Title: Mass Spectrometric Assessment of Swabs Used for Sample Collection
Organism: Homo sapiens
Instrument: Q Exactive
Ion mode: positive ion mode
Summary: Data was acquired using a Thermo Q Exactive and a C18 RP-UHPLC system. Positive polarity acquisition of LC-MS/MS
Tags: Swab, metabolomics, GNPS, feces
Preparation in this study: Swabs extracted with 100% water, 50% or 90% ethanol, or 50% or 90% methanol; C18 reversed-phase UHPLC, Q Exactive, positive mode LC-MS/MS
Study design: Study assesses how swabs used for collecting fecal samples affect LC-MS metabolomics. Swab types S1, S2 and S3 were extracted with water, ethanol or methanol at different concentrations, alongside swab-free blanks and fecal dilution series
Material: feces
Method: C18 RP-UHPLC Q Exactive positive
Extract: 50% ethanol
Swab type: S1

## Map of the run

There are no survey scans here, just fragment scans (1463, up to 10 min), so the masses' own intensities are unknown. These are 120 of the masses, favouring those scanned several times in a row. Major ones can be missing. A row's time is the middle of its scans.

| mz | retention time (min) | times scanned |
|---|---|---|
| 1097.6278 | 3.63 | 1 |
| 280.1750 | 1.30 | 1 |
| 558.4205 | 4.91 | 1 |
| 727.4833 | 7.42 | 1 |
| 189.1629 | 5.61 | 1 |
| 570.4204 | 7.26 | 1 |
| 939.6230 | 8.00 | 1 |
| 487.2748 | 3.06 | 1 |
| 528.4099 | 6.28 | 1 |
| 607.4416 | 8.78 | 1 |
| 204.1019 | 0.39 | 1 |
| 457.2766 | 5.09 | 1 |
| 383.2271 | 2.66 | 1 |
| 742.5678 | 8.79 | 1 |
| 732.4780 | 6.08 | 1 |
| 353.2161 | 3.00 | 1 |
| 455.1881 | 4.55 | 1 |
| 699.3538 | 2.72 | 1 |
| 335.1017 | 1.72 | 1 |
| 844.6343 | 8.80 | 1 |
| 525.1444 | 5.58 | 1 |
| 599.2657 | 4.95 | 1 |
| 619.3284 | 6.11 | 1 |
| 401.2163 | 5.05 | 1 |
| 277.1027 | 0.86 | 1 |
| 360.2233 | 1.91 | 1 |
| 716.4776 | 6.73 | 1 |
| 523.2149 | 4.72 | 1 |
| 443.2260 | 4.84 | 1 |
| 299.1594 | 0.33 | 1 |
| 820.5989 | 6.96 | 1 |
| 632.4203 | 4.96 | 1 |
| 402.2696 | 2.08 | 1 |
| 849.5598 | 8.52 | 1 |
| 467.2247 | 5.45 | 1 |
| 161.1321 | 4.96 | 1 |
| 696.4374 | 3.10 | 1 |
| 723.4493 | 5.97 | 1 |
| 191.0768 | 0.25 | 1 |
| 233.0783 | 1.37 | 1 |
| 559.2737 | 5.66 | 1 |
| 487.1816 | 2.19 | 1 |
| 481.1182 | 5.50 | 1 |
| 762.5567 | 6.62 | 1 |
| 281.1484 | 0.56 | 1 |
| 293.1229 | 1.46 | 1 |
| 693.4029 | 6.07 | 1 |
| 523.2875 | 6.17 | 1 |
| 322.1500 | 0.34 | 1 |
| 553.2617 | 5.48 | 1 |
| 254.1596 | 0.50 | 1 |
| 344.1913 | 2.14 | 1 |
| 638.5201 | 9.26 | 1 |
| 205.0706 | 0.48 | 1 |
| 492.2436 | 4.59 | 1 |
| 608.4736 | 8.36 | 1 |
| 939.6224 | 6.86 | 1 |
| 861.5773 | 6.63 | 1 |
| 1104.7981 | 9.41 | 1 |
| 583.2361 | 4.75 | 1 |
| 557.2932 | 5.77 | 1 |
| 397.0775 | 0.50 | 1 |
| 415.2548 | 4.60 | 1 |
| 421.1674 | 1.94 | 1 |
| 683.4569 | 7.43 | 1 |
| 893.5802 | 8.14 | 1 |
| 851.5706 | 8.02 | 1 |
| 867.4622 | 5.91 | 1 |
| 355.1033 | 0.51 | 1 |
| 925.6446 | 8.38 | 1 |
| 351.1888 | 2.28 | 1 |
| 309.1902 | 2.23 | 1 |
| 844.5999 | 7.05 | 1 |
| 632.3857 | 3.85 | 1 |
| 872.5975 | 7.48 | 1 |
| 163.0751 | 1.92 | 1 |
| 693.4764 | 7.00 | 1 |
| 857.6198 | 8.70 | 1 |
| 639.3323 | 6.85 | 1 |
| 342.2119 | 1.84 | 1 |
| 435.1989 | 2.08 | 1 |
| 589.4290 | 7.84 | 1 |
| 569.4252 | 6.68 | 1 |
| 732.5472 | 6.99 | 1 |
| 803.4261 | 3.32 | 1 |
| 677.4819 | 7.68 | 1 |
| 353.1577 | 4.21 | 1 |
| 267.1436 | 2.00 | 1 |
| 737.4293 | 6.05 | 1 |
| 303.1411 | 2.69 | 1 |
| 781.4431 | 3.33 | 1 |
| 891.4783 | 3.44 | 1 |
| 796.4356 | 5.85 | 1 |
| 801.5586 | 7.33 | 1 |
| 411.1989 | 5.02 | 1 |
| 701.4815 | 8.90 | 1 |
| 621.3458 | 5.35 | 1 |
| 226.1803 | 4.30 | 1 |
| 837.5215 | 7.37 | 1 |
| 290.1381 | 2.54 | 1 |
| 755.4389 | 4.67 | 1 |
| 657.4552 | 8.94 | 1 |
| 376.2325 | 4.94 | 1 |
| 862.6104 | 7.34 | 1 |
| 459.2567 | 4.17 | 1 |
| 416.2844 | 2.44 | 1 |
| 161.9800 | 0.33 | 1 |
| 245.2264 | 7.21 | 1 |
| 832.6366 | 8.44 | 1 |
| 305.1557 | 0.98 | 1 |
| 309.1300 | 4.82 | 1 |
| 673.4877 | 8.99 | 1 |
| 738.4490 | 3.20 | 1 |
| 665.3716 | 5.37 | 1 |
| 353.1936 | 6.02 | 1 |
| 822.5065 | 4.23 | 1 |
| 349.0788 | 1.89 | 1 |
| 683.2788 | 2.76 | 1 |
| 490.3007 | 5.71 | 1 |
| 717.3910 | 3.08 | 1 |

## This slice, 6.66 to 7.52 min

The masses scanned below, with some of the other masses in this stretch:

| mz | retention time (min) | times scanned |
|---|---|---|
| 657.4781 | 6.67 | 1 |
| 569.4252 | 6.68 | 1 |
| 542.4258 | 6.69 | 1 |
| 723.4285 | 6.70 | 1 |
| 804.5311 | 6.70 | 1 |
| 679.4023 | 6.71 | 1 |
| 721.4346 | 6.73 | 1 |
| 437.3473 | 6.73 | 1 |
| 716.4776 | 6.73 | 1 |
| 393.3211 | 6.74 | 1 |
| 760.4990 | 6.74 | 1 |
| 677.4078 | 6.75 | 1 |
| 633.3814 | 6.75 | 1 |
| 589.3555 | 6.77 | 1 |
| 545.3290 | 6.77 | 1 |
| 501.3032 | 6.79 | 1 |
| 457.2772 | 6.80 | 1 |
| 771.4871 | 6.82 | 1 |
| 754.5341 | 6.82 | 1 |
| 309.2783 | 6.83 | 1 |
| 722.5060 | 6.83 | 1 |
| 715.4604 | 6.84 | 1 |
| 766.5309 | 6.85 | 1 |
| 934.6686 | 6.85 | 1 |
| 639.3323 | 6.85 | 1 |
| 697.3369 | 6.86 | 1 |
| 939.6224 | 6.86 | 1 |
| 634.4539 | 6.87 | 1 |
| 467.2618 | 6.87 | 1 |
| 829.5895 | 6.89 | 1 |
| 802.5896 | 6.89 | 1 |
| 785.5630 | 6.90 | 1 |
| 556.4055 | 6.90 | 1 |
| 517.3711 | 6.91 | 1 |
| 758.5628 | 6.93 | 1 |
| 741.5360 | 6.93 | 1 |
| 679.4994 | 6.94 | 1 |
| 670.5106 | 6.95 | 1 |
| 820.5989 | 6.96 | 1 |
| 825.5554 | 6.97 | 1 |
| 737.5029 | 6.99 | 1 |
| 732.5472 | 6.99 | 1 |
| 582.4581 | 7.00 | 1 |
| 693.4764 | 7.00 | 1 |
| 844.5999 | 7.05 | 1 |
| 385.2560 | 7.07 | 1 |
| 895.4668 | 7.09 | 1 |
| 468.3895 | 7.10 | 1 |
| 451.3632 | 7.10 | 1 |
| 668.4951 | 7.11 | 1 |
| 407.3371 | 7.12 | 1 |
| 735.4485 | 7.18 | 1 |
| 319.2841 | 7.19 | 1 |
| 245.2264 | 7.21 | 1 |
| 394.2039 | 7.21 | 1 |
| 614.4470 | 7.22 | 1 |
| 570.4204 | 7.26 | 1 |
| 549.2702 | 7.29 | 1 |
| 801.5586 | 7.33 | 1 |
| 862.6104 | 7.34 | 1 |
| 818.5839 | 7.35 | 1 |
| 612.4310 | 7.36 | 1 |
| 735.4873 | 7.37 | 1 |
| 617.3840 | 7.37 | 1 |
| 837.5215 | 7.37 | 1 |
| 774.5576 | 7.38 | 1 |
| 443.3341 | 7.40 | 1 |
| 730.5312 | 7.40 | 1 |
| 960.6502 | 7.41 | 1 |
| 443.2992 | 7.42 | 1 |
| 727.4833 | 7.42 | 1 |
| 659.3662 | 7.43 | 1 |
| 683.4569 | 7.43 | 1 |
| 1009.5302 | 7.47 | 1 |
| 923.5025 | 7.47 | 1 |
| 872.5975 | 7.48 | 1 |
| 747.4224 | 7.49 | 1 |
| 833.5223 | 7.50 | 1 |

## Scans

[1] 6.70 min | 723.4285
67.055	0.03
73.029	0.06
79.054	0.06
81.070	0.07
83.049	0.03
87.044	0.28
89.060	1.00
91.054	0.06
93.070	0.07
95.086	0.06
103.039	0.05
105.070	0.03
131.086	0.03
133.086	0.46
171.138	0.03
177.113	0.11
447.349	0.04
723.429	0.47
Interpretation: Low-mass fragments fit 103.039 C4H7O3+, 95.086 C7H11+, 93.070 C7H9+, 91.054 C7H7+, 89.060 C4H9O2+, 87.044 C4H7O2+, 81.070 C6H9+, 79.054 C6H7+, 73.029 C3H5O2+. Candidate ion formulas, none certain: C39H63O12+ 0.16.

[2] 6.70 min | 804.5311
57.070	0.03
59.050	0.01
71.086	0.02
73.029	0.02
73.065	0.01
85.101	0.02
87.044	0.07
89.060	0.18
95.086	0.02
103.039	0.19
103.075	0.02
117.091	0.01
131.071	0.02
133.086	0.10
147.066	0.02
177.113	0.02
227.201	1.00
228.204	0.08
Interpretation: [M+NH4]+ of C38H74O16; a weak lead is CCCCCCCCCCCC(=O)OCCOCCOCCOCCOCCOCCOCCOCCOCCOCCOCCOCCOCC(=O)O or something close to it. Class: Carboxylic acids and derivatives.
Annotated peaks: 87.044 = C4H7O2+; 89.060 = C4H9O2+; 103.039 = C4H7O3+; 227.201 = C14H27O2+

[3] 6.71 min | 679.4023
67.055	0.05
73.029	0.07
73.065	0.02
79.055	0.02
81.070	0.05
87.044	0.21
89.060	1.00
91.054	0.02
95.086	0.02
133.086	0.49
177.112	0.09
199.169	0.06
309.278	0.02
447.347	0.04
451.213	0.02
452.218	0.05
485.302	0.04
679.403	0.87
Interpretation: [M+K]+ of C32H64O12; a weak lead is CCCCCCCCCCCC(=O)OCCOCCOCCOCCOCCOCCOCCOCCOCCOCCO or something close to it. Another ion of the same compound would help confirm this.
Annotated peaks: 67.055 = C5H7+; 73.029 = C3H5O2+; 81.070 = C6H9+; 87.044 = C4H7O2+; 89.060 = C4H9O2+; 199.169 = C12H23O2+; 679.403 = precursor

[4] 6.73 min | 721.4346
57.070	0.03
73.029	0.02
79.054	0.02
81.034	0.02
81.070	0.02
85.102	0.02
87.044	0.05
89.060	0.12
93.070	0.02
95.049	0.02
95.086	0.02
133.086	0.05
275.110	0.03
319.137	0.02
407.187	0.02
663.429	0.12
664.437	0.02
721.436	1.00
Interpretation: [M+Na]+ of C34H66O14; a weak lead is CCCCCCCCCCCC(=O)OCCOCCOCCOCCOCCOCCOCCOCCOCCOCCOCC(=O)O or something close to it.
Annotated peaks: 57.070 = C4H9+; 73.029 = C3H5O2+; 79.054 = C6H7+; 81.034 = C5H5O+; 81.070 = C6H9+; 85.102 = C6H13+; 87.044 = C4H7O2+; 89.060 = C4H9O2+; 93.070 = C7H9+; 95.049 = C6H7O+; 95.086 = C7H11+; 275.110 = C10H20NaO7+; 319.137 = C12H24NaO8+; 663.429 = C32H64NaO12+; 721.436 = precursor

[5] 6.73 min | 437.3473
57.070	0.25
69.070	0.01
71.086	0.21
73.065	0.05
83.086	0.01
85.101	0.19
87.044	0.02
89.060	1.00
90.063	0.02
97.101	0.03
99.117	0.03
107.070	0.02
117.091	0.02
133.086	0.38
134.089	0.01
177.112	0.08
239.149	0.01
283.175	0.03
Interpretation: [M+H]+ of C23H48O7; a weak lead is CCCCCCCCCCCOCCOCCOCCOCCOCCOCCO or something close to it.
Annotated peaks: 57.070 = C4H9+; 71.086 = C5H11+; 73.065 = C4H9O+; 85.101 = C6H13+; 89.060 = C4H9O2+

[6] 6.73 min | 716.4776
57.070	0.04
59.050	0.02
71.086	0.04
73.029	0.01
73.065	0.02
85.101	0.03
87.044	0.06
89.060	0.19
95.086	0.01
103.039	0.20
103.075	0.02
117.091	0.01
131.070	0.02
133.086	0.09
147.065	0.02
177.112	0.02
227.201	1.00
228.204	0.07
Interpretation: Comes out with scan 4, and the two masses fit one molecule, C34H66O14, as [M+Na]+ there and [M+NH4]+ here. [M+NH4]+ of C34H66O14; a weak lead is CCCCCCCCCCCC(=O)OCCOCCOCCOCCOCCOCCOCCOCCOCCOCCOCC(=O)O or something close to it.
Annotated peaks: 57.070 = C4H9+; 87.044 = C4H7O2+; 89.060 = C4H9O2+; 103.039 = C4H7O3+; 227.201 = C14H27O2+

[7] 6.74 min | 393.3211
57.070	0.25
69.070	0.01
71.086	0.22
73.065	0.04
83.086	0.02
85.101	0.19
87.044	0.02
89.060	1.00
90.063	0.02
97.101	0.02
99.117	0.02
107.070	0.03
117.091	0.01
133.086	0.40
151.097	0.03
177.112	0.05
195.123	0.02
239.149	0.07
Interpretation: Likely 2-[2-[2-[2-(2-undecoxyethoxy)ethoxy]ethoxy]ethoxy]ethanol, CCCCCCCCCCCOCCOCCOCCOCCOCCO or a close isomer (C21H44O6, [M+H]+).
Annotated peaks: 57.070 = C4H9+; 71.086 = C5H11+; 73.065 = C4H9O+; 85.101 = C6H13+; 239.149 = C10H23O6+

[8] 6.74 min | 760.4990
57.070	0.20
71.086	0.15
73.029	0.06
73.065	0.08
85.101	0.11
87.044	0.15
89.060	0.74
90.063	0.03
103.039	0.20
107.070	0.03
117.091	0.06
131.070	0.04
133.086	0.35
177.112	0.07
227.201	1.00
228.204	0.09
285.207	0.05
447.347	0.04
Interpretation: Low-mass fragments fit 117.091 C6H13O2+, 103.039 C4H7O3+, 89.060 C4H9O2+, 87.044 C4H7O2+, 85.101 C6H13+, 73.065 C4H9O+, 73.029 C3H5O2+, 71.086 C5H11+, 57.070 C4H9+.

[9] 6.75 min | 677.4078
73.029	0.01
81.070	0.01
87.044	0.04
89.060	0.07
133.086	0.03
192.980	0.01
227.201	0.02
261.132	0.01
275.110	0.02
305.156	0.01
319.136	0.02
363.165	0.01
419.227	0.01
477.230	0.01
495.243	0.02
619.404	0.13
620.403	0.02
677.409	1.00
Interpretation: Likely CCCCCCCCCCCC(=O)OCCOCCOCCOCCOCCOCCOCCOCCOCCOCC(=O)O or a close isomer (C32H62O13, [M+Na]+).
Annotated peaks: 73.029 = C3H5O2+; 81.070 = C6H9+; 87.044 = C4H7O2+; 89.060 = C4H9O2+; 227.201 = C14H27O2+; 261.132 = C10H22NaO6+; 275.110 = C10H20NaO7+; 305.156 = C12H26NaO7+; 319.136 = C12H24NaO8+; 363.165 = C16H27O9+; 477.230 = C20H38NaO11+; 677.409 = precursor

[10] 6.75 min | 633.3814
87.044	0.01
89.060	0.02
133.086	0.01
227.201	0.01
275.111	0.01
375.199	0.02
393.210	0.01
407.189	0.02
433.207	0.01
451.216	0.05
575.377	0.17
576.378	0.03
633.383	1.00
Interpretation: Likely CCCCCCCCCCCC(=O)OCCOCCOCCOCCOCCOCCOCCOCCOCC(=O)O or a close isomer (C30H58O12, [M+Na]+).
Annotated peaks: 89.060 = C4H9O2+; 275.111 = C10H20NaO7+; 375.199 = C16H32NaO8+; 393.210 = C16H34NaO9+; 407.189 = C16H32NaO10+; 451.216 = C18H36NaO11+; 633.383 = precursor

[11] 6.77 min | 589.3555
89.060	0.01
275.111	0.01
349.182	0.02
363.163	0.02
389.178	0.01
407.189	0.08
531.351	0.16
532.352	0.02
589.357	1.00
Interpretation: Likely CCCCCCCCCCCC(=O)OCCOCCOCCOCCOCCOCCOCCOCC(=O)O or a close isomer (C28H54O11, [M+Na]+).
Annotated peaks: 89.060 = C4H9O2+; 275.111 = C10H20NaO7+; 363.163 = C14H28NaO9+; 389.178 = C16H30NaO9+; 407.189 = C16H32NaO10+; 589.357 = precursor

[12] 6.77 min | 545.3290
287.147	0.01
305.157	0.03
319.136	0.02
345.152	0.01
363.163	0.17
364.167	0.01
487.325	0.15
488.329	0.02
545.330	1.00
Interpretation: [M+Na]+ of C26H50O10; a weak lead is CCCCCCCCCCCC(=O)OCCOCCOCCOCCOCCOCCOCC(=O)O or something close to it.
Annotated peaks: 287.147 = C12H24NaO6+; 305.157 = C12H26NaO7+; 319.136 = C12H24NaO8+; 345.152 = C14H26NaO8+; 363.163 = C14H28NaO9+; 487.325 = C24H48NaO8+; 545.330 = precursor

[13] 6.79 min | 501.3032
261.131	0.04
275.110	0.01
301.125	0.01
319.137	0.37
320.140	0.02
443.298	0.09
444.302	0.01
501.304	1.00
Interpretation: Likely CCCCCCCCCCCC(=O)OCCOCCOCCOCCOCCOCC(=O)O or a close isomer (C24H46O9, [M+Na]+).
Annotated peaks: 261.131 = C10H22NaO6+; 319.137 = C12H24NaO8+; 443.298 = C22H44NaO7+; 501.304 = precursor

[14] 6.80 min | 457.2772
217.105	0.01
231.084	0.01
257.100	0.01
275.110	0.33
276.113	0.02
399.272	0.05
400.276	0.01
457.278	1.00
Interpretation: Likely CCCCCCCCCCCC(=O)OCCOCCOCCOCCOCC(=O)O or a close isomer (C22H42O8, [M+Na]+).
Annotated peaks: 275.110 = C10H20NaO7+; 399.272 = C20H40NaO6+; 457.278 = precursor

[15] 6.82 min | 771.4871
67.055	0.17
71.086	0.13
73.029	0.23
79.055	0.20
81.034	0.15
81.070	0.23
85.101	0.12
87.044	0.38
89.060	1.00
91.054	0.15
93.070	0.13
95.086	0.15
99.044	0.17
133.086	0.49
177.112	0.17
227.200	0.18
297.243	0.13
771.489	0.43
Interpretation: Tentative composition C39H72NaO13+.
Annotated peaks: 67.055 = C5H7+; 71.086 = C5H11+; 73.029 = C3H5O2+; 79.055 = C6H7+; 81.034 = C5H5O+; 81.070 = C6H9+; 85.101 = C6H13+; 87.044 = C4H7O2+; 89.060 = C4H9O2+; 91.054 = C7H7+; 93.070 = C7H9+; 95.086 = C7H11+; 99.044 = C5H7O2+; 227.200 = C14H27O2+; 297.243 = C18H33O3+; 771.489 = precursor
Structure candidates for C39H72O13 [M+Na]+, most likely first: CCCCCCCCCc1ccc(OCCOCCOCCOCCOCCOCCOCCOCCOCCOCCOCCOCCO)cc1 0.38; CCCCC(CCCC)c1ccc(OCCOCCOCCOCCOCCOCCOCCOCCOCCOCCOCCOCCO)cc1 0.04; none of these 0.58

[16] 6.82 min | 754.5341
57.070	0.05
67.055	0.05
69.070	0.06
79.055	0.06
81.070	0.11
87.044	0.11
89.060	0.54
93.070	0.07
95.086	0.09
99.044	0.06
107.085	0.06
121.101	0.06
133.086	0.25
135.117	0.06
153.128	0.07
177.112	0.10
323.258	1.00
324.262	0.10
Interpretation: Low-mass fragments fit 153.128 C10H17O+, 135.117 C10H15+, 121.101 C9H13+, 107.085 C8H11+, 99.044 C5H7O2+, 95.086 C7H11+, 93.070 C7H9+, 89.060 C4H9O2+, 87.044 C4H7O2+, 81.070 C6H9+, 79.055 C6H7+, 69.070 C5H9+, 67.055 C5H7+.

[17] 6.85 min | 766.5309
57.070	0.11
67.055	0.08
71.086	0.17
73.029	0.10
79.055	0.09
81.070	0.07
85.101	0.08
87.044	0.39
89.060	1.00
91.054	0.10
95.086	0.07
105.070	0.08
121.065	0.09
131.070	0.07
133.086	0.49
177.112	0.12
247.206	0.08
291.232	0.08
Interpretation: [M+NH4]+ of C39H72O13; a weak lead is CCCCCCCCCc1ccc(OCCOCCOCCOCCOCCOCCOCCOCCOCCOCCOCCOCCO)cc1 or something close to it.
Annotated peaks: 57.070 = C4H9+; 67.055 = C5H7+; 71.086 = C5H11+; 73.029 = C3H5O2+; 79.055 = C6H7+; 81.070 = C6H9+; 85.101 = C6H13+; 87.044 = C4H7O2+; 89.060 = C4H9O2+; 91.054 = C7H7+; 95.086 = C7H11+; 105.070 = C8H9+; 121.065 = C8H9O+; 131.070 = C6H11O3+; 247.206 = C17H27O+; 291.232 = C19H31O2+
Structure candidates for C39H72O13 [M+NH4]+, most likely first: CCCCCCCCCc1ccc(OCCOCCOCCOCCOCCOCCOCCOCCOCCOCCOCCOCCO)cc1 0.34; CCCCCCC(C)(C)c1ccc(OCCOCCOCCOCCOCCOCCOCCOCCOCCOCCOCCOCCO)cc1 0.10; CCC(C)CCC(CC)c1ccc(OCCOCCOCCOCCOCCOCCOCCOCCOCCOCCOCCOCCO)cc1 0.06; CCCCC(CCCC)c1ccc(OCCOCCOCCOCCOCCOCCOCCOCCOCCOCCOCCOCCO)cc1 0.03; none of these 0.47

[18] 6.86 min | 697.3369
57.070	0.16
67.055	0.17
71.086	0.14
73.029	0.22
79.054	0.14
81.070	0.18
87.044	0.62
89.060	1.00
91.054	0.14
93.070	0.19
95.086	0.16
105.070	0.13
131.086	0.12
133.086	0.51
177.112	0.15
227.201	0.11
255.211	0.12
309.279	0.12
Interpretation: Candidate ion formulas, none certain: C42H49O9+ 0.53; C30H53N2O16+ 0.15. If right, neutral C42H48O9, [M+H]+. If C42H49O9+: assigned product ions: 309.279 C20H37O2+, 255.211 C19H27+, 227.201 C14H27O2+, 131.086 C10H11+, 105.070 C8H9+, 95.086 C7H11+, 93.070 C7H9+, 91.054 C7H7+, 87.044 C4H7O2+, 81.070 C6H9+, 79.054 C6H7+, 73.029 C3H5O2+, 71.086 C5H11+, 67.055 C5H7+, 57.070 C4H9+.

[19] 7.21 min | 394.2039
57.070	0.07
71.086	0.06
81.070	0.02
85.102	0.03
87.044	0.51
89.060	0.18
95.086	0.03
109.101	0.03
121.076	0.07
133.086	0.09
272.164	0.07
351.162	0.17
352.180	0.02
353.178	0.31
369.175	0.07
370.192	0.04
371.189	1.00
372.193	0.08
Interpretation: Low-mass fragments fit 121.076 C7H9N2+, 89.060 C4H9O2+, 87.044 C4H7O2+, 71.086 C5H11+, 57.070 C4H9+.

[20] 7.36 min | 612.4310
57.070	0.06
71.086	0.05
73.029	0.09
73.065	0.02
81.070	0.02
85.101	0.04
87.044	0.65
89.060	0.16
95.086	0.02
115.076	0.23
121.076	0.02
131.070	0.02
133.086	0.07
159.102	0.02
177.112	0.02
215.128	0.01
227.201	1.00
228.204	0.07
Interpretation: [M+NH4]+ of C30H58O11; a weak lead is CCCCCCCCCCCC(=O)OCCOCCOCCOCCOCCOCCOCCOCCOC(C)=O or something close to it.
Annotated peaks: 57.070 = C4H9+; 71.086 = C5H11+; 73.029 = C3H5O2+; 85.101 = C6H13+; 87.044 = C4H7O2+; 89.060 = C4H9O2+; 115.076 = C6H11O2+; 227.201 = C14H27O2+

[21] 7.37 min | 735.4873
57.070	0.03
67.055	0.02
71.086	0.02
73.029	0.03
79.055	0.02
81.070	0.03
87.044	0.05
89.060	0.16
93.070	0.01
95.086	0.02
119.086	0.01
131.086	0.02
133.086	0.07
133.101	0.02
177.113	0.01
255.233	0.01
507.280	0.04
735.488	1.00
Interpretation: [M+Na]+ of C36H72O13; a weak lead is CCCCCCCCCCCCCC(=O)OCCOCCOCCOCCOCCOCCOCCOCCOCCOCCOCCO or something close to it. Another ion of the same compound would help confirm this.
Annotated peaks: 57.070 = C4H9+; 67.055 = C5H7+; 71.086 = C5H11+; 73.029 = C3H5O2+; 79.055 = C6H7+; 81.070 = C6H9+; 87.044 = C4H7O2+; 89.060 = C4H9O2+; 93.070 = C7H9+; 95.086 = C7H11+; 119.086 = C9H11+; 131.086 = C10H11+; 255.233 = C16H31O2+; 507.280 = C22H44NaO11+; 735.488 = precursor

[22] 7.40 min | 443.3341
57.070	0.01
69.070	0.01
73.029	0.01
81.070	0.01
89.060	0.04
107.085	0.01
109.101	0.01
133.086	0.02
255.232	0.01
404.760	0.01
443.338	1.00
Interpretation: Low-mass fragments fit 109.101 C8H13+, 107.085 C8H11+, 89.060 C4H9O2+, 81.070 C6H9+, 73.029 C3H5O2+, 69.070 C5H9+, 57.070 C4H9+. Candidate ion formulas, none certain: C23H48NaO6+ 0.18.

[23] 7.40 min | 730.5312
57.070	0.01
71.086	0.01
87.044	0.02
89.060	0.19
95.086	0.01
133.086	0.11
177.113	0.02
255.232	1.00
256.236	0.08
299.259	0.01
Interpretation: Comes out with scan 21, and together they fit one molecule, C36H72O13, as [M+Na]+ there and [M+NH4]+ here. Likely CCCCCCCCCCCCCC(=O)OCCOCCOCCOCCOCCOCCOCCOCCOCCOCCOCCO or a close isomer (C36H72O13, [M+NH4]+). Class: Fatty Acyls.
Annotated peaks: 89.060 = C4H9O2+; 255.232 = C16H31O2+

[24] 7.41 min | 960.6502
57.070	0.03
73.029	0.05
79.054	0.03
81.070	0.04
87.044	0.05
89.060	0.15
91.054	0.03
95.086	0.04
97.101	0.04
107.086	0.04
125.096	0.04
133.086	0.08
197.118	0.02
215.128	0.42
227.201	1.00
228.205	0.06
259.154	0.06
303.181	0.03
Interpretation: Tentative composition C47H94NO18+.
Annotated peaks: 73.029 = C3H5O2+; 81.070 = C6H9+; 87.044 = C4H7O2+; 89.060 = C4H9O2+; 97.101 = C7H13+; 215.128 = C11H19O4+; 227.201 = C14H27O2+; 259.154 = C13H23O5+
Structure candidates for C47H90O18 [M+NH4]+, most likely first: CCCCCCCCCCCC(=O)OCCOCCOCCOCCOCCOCCOCCOCCOCCOCCOCCOCCOCCOC(=O)CCCCCCCC(=O)O (in silico) 0.14; none of these 0.86

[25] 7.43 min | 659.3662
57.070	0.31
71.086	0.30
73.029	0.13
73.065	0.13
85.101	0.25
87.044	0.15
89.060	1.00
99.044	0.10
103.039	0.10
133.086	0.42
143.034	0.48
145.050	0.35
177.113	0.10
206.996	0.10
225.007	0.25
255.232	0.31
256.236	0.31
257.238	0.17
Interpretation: Low-mass fragments fit 145.050 C6H9O4+, 143.034 C6H7O4+, 103.039 C4H7O3+, 99.044 C5H7O2+, 89.060 C4H9O2+, 87.044 C4H7O2+, 85.101 C6H13+, 73.065 C4H9O+, 73.029 C3H5O2+, 71.086 C5H11+, 57.070 C4H9+.

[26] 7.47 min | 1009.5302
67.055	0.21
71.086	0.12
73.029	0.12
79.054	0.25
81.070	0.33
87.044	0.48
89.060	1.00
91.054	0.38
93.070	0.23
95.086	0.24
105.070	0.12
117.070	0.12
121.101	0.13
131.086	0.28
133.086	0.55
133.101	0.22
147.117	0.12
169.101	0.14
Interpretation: Low-mass fragments fit 169.101 C13H13+, 147.117 C11H15+, 131.086 C10H11+, 121.101 C9H13+, 117.070 C9H9+, 105.070 C8H9+, 95.086 C7H11+, 93.070 C7H9+, 91.054 C7H7+, 89.060 C4H9O2+, 87.044 C4H7O2+, 81.070 C6H9+, 79.054 C6H7+, 73.029 C3H5O2+, 71.086 C5H11+, 67.055 C5H7+.

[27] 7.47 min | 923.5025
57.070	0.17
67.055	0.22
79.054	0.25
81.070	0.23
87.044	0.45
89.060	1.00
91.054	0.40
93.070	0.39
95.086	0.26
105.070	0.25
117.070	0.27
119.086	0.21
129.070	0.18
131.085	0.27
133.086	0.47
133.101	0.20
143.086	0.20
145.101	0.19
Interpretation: Low-mass fragments fit 145.101 C11H13+, 143.086 C11H11+, 131.085 C10H11+, 129.070 C10H9+, 119.086 C9H11+, 117.070 C9H9+, 105.070 C8H9+, 95.086 C7H11+, 93.070 C7H9+, 91.054 C7H7+, 89.060 C4H9O2+, 87.044 C4H7O2+, 81.070 C6H9+, 79.054 C6H7+, 67.055 C5H7+, 57.070 C4H9+.

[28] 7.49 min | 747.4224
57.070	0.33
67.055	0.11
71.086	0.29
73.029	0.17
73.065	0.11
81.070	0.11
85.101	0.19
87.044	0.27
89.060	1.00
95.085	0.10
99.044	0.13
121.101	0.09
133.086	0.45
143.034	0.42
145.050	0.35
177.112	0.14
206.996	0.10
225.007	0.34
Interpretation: Low-mass fragments fit 145.050 C6H9O4+, 143.034 C6H7O4+, 121.101 C9H13+, 99.044 C5H7O2+, 95.085 C7H11+, 89.060 C4H9O2+, 87.044 C4H7O2+, 85.101 C6H13+, 81.070 C6H9+, 73.065 C4H9O+, 73.029 C3H5O2+, 71.086 C5H11+, 67.055 C5H7+, 57.070 C4H9+.

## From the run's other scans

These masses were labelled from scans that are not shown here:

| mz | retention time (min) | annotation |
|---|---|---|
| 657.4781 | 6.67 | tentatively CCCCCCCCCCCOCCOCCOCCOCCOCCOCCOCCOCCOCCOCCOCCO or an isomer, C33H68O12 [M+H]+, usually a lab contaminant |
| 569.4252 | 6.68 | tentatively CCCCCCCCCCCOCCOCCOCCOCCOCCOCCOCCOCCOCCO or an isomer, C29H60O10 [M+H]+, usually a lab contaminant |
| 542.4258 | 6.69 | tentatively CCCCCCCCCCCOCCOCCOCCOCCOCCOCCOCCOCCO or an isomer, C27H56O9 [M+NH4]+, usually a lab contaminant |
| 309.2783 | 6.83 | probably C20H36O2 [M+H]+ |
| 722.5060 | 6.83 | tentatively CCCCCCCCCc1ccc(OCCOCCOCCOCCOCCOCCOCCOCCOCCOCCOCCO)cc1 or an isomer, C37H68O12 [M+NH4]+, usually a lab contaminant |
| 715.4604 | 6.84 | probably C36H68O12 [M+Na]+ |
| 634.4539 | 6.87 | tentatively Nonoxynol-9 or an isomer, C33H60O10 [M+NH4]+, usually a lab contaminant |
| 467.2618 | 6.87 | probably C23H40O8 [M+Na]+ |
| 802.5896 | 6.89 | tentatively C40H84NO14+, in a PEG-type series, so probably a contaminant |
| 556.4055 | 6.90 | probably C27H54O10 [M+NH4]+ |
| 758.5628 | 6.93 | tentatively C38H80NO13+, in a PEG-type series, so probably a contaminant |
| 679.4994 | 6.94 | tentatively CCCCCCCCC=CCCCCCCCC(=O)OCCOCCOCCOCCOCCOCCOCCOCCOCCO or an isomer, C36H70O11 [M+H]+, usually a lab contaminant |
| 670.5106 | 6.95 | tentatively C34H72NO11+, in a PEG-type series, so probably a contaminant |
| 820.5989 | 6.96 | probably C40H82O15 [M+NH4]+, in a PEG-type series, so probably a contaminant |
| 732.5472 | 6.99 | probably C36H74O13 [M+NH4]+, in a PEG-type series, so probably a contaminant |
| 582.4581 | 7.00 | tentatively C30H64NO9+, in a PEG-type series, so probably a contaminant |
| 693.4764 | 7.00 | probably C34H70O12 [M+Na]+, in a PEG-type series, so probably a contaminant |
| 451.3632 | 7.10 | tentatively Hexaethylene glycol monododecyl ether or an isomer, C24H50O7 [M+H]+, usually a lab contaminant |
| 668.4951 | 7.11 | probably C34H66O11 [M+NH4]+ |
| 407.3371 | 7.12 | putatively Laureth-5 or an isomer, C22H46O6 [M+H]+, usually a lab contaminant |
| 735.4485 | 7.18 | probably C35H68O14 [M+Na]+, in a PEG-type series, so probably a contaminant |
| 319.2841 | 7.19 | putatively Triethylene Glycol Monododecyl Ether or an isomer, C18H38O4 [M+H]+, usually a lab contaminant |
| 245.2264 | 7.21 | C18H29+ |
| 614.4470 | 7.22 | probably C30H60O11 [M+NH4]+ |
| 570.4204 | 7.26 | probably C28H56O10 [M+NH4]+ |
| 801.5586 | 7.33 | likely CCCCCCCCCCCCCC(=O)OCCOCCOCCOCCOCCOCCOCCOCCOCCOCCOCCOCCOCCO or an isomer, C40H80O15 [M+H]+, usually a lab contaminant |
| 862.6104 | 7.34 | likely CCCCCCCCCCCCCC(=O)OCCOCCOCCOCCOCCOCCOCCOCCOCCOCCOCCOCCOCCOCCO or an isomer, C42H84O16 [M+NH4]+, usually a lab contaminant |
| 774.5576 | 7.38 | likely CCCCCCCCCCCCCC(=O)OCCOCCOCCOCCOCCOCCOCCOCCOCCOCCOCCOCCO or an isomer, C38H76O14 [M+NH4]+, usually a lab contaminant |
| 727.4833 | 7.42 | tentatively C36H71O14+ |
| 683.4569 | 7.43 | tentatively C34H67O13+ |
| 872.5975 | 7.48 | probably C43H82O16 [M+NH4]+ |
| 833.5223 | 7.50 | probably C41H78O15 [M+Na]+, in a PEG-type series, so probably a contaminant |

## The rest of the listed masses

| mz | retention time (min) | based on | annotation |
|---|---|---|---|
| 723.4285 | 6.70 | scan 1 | unknown |
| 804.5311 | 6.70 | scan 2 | tentatively CCCCCCCCCCCC(=O)OCCOCCOCCOCCOCCOCCOCCOCCOCCOCCOCCOCCOCC(=O)O or an isomer, C38H74O16 [M+NH4]+, usually a lab contaminant |
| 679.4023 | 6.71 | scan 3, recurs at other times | tentatively CCCCCCCCCCCC(=O)OCCOCCOCCOCCOCCOCCOCCOCCOCCOCCO or an isomer, C32H64O12 [M+K]+, usually a lab contaminant (perhaps background, or a peak's tail) |
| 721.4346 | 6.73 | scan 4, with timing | probably [M+Na]+ of the molecule that gives 716.4776 (C34H66O14), usually a lab contaminant |
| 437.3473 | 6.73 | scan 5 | tentatively CCCCCCCCCCCOCCOCCOCCOCCOCCOCCO or an isomer, C23H48O7 [M+H]+, usually a lab contaminant |
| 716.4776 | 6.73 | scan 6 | tentatively CCCCCCCCCCCC(=O)OCCOCCOCCOCCOCCOCCOCCOCCOCCOCCOCC(=O)O or an isomer, C34H66O14 [M+NH4]+, usually a lab contaminant |
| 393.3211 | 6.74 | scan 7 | likely 2-[2-[2-[2-(2-undecoxyethoxy)ethoxy]ethoxy]ethoxy]ethanol or an isomer, C21H44O6 [M+H]+, usually a lab contaminant |
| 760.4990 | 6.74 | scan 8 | unknown |
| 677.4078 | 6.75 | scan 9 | likely CCCCCCCCCCCC(=O)OCCOCCOCCOCCOCCOCCOCCOCCOCCOCC(=O)O or an isomer, C32H62O13 [M+Na]+, usually a lab contaminant |
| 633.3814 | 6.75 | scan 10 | likely CCCCCCCCCCCC(=O)OCCOCCOCCOCCOCCOCCOCCOCCOCC(=O)O or an isomer, C30H58O12 [M+Na]+, usually a lab contaminant |
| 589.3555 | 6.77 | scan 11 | likely CCCCCCCCCCCC(=O)OCCOCCOCCOCCOCCOCCOCCOCC(=O)O or an isomer, C28H54O11 [M+Na]+, usually a lab contaminant |
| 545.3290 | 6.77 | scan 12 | tentatively CCCCCCCCCCCC(=O)OCCOCCOCCOCCOCCOCCOCC(=O)O or an isomer, C26H50O10 [M+Na]+, usually a lab contaminant |
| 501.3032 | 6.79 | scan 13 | likely CCCCCCCCCCCC(=O)OCCOCCOCCOCCOCCOCC(=O)O or an isomer, C24H46O9 [M+Na]+, usually a lab contaminant |
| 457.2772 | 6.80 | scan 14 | likely CCCCCCCCCCCC(=O)OCCOCCOCCOCCOCC(=O)O or an isomer, C22H42O8 [M+Na]+, usually a lab contaminant |
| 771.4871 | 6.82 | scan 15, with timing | probably [M+Na]+ of the molecule that gives 766.5309 (C39H72O13), usually a lab contaminant |
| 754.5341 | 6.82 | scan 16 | unknown |
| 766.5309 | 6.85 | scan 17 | tentatively CCCCCCCCCc1ccc(OCCOCCOCCOCCOCCOCCOCCOCCOCCOCCOCCOCCO)cc1 or an isomer, C39H72O13 [M+NH4]+, usually a lab contaminant |
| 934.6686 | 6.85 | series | probably a PEG-type polymer or detergent, in a series with steps of C2H4O |
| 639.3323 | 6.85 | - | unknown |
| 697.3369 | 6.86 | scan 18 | unknown |
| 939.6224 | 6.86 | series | probably a PEG-type polymer or detergent, in a series with steps of C2H4O |
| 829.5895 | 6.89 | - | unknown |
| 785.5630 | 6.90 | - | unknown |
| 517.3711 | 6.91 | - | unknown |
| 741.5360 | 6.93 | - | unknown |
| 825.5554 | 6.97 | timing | probably [M+Na]+ of the molecule that gives 820.5989 (C40H82O15), in a PEG-type series, so probably a contaminant |
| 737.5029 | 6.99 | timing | probably [M+Na]+ of the molecule that gives 732.5472 (C36H74O13), in a PEG-type series, so probably a contaminant |
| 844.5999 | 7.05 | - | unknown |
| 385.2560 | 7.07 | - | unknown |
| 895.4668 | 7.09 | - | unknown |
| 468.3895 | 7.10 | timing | probably [M+NH4]+ of the molecule that gives 451.3632 (tentatively Hexaethylene glycol monododecyl ether or an isomer), usually a lab contaminant |
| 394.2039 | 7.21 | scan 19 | unknown |
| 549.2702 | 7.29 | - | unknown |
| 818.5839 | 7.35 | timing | probably [M+NH4]+ of the molecule that gives 801.5586 (C40H80O15), usually a lab contaminant |
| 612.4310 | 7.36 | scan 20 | tentatively CCCCCCCCCCCC(=O)OCCOCCOCCOCCOCCOCCOCCOCCOC(C)=O or an isomer, C30H58O11 [M+NH4]+, usually a lab contaminant |
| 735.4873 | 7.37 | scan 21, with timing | probably [M+Na]+ of the molecule that gives 730.5312 (C36H72O13), usually a lab contaminant |
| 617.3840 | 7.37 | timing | probably [M+Na]+ of the molecule that gives 612.4310 (C30H58O11), usually a lab contaminant |
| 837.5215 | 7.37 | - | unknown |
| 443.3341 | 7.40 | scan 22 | unknown |
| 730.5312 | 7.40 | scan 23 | likely CCCCCCCCCCCCCC(=O)OCCOCCOCCOCCOCCOCCOCCOCCOCCOCCOCCO or an isomer, C36H72O13 [M+NH4]+, usually a lab contaminant |
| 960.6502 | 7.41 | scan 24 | tentatively C47H94NO18+ |
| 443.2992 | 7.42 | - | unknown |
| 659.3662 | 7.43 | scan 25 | unknown |
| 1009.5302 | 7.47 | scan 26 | unknown |
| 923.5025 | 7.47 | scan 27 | unknown |
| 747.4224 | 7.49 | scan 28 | unknown |

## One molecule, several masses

- At 6.73 min, 2 masses probably come from one molecule, tentatively CCCCCCCCCCCC(=O)OCCOCCOCCOCCOCCOCCOCCOCCOCCOCCOCC(=O)O or an isomer (C34H66O14), usually a lab contaminant: 716.4776 [M+NH4]+ and 721.4346 [M+Na]+.
- At 6.85 min, 2 masses probably come from one molecule, tentatively CCCCCCCCCc1ccc(OCCOCCOCCOCCOCCOCCOCCOCCOCCOCCOCCOCCO)cc1 or an isomer (C39H72O13), usually a lab contaminant: 766.5309 [M+NH4]+ and 771.4871 [M+Na]+.
- At 6.96 min, 2 masses probably come from one molecule, C40H82O15, in a PEG-type series, so probably a contaminant: 820.5989 [M+NH4]+ and 825.5554 [M+Na]+.
- At 6.99 min, 2 masses probably come from one molecule, C36H74O13, in a PEG-type series, so probably a contaminant: 732.5472 [M+NH4]+ and 737.5029 [M+Na]+.
- At 7.10 min, 2 masses probably come from one molecule, tentatively Hexaethylene glycol monododecyl ether or an isomer (C24H50O7), usually a lab contaminant: 451.3632 [M+H]+ and 468.3895 [M+NH4]+.
- At 7.33 min, 2 masses probably come from one molecule, likely CCCCCCCCCCCCCC(=O)OCCOCCOCCOCCOCCOCCOCCOCCOCCOCCOCCOCCOCCO or an isomer (C40H80O15), usually a lab contaminant: 801.5586 [M+H]+ and 818.5839 [M+NH4]+.
- At 7.36 min, 2 masses probably come from one molecule, tentatively CCCCCCCCCCCC(=O)OCCOCCOCCOCCOCCOCCOCCOCCOC(C)=O or an isomer (C30H58O11), usually a lab contaminant: 612.4310 [M+NH4]+ and 617.3840 [M+Na]+.
- At 7.40 min, 2 masses probably come from one molecule, likely CCCCCCCCCCCCCC(=O)OCCOCCOCCOCCOCCOCCOCCOCCOCCOCCOCCO or an isomer (C36H72O13), usually a lab contaminant: 730.5312 [M+NH4]+ and 735.4873 [M+Na]+.